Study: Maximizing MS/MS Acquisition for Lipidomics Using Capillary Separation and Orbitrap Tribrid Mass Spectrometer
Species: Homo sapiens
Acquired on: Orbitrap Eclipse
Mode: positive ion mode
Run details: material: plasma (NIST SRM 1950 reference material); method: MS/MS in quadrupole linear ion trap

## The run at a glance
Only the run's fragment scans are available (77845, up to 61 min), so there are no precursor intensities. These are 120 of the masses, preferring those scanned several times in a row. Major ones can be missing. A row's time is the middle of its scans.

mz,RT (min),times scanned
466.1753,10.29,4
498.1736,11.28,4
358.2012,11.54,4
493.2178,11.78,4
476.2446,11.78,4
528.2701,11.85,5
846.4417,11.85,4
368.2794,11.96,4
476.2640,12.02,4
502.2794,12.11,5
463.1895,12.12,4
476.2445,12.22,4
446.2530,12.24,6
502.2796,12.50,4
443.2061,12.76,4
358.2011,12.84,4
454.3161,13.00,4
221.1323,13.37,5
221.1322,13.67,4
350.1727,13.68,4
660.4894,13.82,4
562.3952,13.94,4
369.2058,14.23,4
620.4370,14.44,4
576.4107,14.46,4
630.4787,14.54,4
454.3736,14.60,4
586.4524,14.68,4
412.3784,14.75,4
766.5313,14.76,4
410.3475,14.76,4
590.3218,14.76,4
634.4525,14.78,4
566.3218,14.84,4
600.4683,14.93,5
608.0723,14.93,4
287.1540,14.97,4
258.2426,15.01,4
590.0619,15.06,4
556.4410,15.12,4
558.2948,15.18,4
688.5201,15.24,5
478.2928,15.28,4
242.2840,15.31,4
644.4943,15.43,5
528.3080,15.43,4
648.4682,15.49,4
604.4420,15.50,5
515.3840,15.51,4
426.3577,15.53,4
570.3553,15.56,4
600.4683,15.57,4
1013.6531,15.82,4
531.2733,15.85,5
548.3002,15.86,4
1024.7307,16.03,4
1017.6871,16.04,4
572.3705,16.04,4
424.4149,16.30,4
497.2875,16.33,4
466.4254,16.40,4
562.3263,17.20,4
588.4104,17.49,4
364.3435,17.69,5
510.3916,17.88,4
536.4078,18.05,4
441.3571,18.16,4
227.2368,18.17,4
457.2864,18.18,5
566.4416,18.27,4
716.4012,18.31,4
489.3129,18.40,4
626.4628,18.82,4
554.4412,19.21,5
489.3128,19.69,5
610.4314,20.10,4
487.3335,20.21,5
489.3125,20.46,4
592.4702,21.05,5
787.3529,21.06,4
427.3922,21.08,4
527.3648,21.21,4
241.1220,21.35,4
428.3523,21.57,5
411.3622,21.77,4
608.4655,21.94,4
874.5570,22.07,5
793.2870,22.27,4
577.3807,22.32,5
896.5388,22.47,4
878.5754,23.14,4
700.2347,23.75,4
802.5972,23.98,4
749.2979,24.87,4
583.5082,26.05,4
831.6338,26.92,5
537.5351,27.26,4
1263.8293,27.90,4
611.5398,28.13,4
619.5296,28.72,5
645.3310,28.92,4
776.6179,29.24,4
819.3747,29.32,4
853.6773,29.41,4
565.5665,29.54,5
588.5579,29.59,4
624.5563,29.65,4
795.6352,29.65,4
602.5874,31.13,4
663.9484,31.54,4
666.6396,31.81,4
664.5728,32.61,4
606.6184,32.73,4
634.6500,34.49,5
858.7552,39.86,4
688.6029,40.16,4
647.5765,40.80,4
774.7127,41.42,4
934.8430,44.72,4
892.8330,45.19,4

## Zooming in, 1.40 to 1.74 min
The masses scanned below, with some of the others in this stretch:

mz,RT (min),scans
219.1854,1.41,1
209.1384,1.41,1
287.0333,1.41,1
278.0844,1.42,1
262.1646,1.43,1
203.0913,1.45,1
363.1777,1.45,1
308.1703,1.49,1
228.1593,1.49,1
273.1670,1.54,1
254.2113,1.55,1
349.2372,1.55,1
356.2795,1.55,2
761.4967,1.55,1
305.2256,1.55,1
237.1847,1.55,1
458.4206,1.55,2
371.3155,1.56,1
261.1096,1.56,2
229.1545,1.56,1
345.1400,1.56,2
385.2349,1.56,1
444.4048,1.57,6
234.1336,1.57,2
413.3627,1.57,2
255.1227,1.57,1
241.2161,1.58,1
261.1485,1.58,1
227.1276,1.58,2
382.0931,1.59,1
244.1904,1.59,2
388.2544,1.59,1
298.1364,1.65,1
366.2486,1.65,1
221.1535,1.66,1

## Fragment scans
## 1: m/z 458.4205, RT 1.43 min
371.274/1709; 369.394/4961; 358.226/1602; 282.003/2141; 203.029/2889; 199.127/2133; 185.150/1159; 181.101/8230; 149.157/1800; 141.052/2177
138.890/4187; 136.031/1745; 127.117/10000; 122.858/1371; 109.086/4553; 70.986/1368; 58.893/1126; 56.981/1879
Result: Ion formula probably C27H56NO4+. Some main peaks are unassigned, so the spectrum may be mixed.

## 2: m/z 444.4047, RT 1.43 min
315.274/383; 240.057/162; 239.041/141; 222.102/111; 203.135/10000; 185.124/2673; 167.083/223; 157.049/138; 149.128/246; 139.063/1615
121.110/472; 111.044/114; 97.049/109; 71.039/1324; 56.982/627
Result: Ion formula probably C26H54NO4+. Some main peaks are unassigned, so the spectrum may be mixed.

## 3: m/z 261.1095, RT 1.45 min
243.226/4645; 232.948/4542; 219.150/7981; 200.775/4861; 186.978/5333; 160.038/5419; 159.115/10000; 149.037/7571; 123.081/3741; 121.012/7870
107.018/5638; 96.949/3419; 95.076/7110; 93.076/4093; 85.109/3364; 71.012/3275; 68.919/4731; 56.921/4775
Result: Unknown.

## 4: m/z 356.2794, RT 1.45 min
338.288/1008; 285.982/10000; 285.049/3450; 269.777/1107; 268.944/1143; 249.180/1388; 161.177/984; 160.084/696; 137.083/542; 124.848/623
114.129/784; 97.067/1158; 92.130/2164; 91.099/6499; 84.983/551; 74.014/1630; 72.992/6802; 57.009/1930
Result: Ion formula probably C20H38NO4+. Some main peaks are unassigned, so the spectrum may be mixed.

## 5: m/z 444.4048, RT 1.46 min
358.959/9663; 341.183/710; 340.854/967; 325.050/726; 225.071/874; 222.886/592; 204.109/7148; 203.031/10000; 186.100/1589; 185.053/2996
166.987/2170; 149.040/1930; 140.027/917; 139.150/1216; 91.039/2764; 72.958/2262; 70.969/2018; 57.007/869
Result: Ion formula probably C26H54NO4+. Some main peaks are unassigned, so the spectrum may be mixed.

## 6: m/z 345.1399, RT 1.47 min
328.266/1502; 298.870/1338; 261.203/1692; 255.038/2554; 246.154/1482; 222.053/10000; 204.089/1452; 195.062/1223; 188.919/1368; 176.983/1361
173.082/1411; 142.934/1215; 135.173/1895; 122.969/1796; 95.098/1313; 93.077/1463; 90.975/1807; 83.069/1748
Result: Not annotated.

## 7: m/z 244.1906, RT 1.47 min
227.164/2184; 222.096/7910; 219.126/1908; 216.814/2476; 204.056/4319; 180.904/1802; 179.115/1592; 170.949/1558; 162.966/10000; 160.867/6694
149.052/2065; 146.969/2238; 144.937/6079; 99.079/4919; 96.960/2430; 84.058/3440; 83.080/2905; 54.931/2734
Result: Ion formula probably C13H26NO3+. Some main peaks are unassigned, so the spectrum may be mixed.

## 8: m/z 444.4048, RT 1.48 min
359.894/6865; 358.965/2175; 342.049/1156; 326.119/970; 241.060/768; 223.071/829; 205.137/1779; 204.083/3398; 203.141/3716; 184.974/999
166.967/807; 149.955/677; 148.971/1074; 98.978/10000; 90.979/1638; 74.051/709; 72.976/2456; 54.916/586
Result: Ion formula probably C26H54NO4+. A better scan would help confirm this. Some main peaks are unassigned, so the spectrum may be mixed.

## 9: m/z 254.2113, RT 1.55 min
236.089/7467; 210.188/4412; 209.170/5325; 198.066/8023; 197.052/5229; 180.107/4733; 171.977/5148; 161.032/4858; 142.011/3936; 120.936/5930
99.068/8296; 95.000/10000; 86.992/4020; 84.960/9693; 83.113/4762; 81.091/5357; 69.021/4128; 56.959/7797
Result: Ion formula probably C15H28NO2+.

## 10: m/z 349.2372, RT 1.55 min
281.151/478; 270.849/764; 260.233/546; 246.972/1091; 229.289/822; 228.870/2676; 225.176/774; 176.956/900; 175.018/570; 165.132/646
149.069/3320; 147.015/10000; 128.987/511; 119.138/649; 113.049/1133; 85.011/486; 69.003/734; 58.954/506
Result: Ion formula probably C21H33O4+. Some main peaks are unassigned, so the spectrum may be mixed.

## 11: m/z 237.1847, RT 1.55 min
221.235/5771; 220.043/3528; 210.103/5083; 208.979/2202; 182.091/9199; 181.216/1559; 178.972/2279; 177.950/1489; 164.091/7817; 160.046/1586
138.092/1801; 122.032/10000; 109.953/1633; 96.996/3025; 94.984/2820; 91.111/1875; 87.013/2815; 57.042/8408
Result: Ion formula probably C15H25O2+. Some main peaks are unassigned, so the spectrum may be mixed.

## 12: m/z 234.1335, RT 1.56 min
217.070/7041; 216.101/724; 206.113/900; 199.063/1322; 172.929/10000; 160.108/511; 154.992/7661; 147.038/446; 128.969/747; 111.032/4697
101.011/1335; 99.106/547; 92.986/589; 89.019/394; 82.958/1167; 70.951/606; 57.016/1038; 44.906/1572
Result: Ion formula probably C10H20NO5+. Some main peaks are unassigned, so the spectrum may be mixed.

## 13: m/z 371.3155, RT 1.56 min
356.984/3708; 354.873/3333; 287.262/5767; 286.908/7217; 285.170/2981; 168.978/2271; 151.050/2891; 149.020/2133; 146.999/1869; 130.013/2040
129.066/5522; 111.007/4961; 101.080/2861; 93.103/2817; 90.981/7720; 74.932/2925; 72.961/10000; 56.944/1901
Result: Not annotated.

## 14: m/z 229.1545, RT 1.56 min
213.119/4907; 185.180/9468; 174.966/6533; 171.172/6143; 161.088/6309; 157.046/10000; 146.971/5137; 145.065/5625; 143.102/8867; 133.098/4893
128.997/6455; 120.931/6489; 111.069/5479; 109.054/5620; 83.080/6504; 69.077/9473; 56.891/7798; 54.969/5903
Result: Ion formula probably C11H21N2O3+. A better scan would help confirm this. Some main peaks are unassigned, so the spectrum may be mixed.

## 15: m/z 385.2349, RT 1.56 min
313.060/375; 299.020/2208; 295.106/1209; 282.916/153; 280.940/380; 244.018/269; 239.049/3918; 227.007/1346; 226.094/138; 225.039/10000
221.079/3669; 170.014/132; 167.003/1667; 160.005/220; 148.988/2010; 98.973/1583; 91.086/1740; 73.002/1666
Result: The ion is C22H34NaO4+. Another ion of the same compound would help confirm this. Some main peaks are unassigned, so the spectrum may be mixed.

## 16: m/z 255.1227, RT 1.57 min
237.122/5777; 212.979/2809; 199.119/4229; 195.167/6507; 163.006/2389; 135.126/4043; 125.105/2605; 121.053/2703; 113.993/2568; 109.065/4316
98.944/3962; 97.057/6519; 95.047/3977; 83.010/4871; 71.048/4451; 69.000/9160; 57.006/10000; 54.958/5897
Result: Mass differences fit C6H10O4 to 109.065.

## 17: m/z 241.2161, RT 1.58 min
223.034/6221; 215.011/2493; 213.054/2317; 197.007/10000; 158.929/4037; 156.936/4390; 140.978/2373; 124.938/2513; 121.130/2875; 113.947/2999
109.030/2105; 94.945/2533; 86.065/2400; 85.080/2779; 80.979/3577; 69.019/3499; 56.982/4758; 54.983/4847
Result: Ion formula probably C15H29O2+. Some main peaks are unassigned, so the spectrum may be mixed.

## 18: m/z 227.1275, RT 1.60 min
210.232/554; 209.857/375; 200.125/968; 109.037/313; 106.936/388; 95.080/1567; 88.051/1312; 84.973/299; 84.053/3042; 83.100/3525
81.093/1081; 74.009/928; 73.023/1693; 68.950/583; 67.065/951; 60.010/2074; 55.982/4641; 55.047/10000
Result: The ion is C12H19O4+. A better scan would help confirm this. Some main peaks are unassigned, so the spectrum may be mixed.

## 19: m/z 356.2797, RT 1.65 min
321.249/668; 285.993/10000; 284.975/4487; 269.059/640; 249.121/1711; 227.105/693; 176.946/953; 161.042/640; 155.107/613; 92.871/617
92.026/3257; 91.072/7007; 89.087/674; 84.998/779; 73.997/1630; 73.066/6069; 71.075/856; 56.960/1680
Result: Ion formula probably C20H38NO4+. Some main peaks are unassigned, so the spectrum may be mixed.

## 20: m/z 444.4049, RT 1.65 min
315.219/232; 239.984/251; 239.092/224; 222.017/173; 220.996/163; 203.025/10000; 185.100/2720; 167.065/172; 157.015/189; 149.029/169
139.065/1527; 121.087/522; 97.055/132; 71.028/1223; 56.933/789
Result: Ion formula probably C26H54NO4+. A better scan would help confirm this. Some main peaks are unassigned, so the spectrum may be mixed.

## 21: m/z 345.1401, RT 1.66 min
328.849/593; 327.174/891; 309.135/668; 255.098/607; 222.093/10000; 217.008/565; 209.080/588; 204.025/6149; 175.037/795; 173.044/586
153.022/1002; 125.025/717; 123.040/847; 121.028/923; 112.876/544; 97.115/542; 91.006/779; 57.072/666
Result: No annotation.

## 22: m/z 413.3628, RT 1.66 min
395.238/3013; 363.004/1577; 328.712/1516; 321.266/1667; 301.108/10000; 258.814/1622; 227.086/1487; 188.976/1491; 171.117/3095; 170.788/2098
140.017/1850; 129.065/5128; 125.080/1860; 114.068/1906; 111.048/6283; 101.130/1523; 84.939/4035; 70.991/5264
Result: Unknown.

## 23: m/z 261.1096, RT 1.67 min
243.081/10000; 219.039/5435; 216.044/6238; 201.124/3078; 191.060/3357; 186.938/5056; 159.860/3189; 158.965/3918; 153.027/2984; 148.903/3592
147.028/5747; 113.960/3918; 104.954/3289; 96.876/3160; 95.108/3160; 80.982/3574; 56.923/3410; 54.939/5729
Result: Ion formula probably C13H18NaO4+. Some main peaks are unassigned, so the spectrum may be mixed.

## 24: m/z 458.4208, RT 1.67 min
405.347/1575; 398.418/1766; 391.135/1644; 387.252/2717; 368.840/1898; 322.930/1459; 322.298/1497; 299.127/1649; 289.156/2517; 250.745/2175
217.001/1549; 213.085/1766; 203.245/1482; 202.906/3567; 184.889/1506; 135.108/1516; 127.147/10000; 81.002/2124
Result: Ion formula probably C27H56NO4+. Some main peaks are unassigned, so the spectrum may be mixed.

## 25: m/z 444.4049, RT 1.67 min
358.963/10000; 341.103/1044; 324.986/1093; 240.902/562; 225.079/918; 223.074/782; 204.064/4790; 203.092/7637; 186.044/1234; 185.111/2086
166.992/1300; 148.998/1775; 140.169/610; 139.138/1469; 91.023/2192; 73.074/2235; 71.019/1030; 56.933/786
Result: Ion formula probably C26H54NO4+. Some main peaks are unassigned, so the spectrum may be mixed.

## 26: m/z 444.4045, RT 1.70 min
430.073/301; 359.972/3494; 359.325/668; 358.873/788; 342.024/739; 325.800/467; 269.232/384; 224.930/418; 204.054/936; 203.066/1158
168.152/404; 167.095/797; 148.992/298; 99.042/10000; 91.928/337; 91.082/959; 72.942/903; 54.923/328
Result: Ion formula probably C26H54NO4+. Some main peaks are unassigned, so the spectrum may be mixed.

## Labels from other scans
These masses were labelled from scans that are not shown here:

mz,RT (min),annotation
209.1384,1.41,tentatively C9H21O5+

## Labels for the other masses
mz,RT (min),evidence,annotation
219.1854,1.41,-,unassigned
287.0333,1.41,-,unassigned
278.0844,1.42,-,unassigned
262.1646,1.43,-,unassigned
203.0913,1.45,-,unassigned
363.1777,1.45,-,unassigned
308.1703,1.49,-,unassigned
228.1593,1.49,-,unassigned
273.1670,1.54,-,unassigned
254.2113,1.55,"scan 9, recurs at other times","tentatively C15H28NO2+ (perhaps background, or a peak's tail)"
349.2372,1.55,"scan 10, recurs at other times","tentatively C21H33O4+ (the spectrum may be mixed) (perhaps background, or a peak's tail)"
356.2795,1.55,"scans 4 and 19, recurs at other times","tentatively C20H38NO4+ (the spectrum may be mixed) (perhaps background, or a peak's tail)"
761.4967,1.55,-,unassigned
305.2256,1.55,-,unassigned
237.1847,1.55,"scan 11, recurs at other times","tentatively C15H25O2+ (the spectrum may be mixed) (perhaps background, or a peak's tail)"
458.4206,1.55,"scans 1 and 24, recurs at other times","tentatively C27H56NO4+ (the spectrum may be mixed) (perhaps background, or a peak's tail)"
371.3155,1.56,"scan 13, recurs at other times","unassigned (perhaps background, or a peak's tail)"
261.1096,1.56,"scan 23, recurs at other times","tentatively C13H18NaO4+ (the spectrum may be mixed) (perhaps background, or a peak's tail)"
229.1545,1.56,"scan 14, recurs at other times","tentatively C11H21N2O3+ (the spectrum may be mixed) (perhaps background, or a peak's tail)"
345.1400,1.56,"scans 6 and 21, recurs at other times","unassigned (perhaps background, or a peak's tail)"
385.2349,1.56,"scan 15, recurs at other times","probably C22H34NaO4+ (the spectrum may be mixed) (perhaps background, or a peak's tail)"
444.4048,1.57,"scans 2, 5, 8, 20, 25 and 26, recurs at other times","tentatively C26H54NO4+ (the spectrum may be mixed) (perhaps background, or a peak's tail)"
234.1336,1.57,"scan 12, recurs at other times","tentatively C10H20NO5+ (the spectrum may be mixed) (perhaps background, or a peak's tail)"
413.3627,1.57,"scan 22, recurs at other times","unassigned (perhaps background, or a peak's tail)"
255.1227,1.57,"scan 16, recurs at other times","unassigned (perhaps background, or a peak's tail)"
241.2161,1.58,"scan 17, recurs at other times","tentatively C15H29O2+ (the spectrum may be mixed) (perhaps background, or a peak's tail)"
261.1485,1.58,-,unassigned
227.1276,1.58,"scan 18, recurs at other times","probably C12H19O4+ (the spectrum may be mixed) (perhaps background, or a peak's tail)"
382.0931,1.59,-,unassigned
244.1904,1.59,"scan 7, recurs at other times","tentatively C13H26NO3+ (the spectrum may be mixed) (perhaps background, or a peak's tail)"
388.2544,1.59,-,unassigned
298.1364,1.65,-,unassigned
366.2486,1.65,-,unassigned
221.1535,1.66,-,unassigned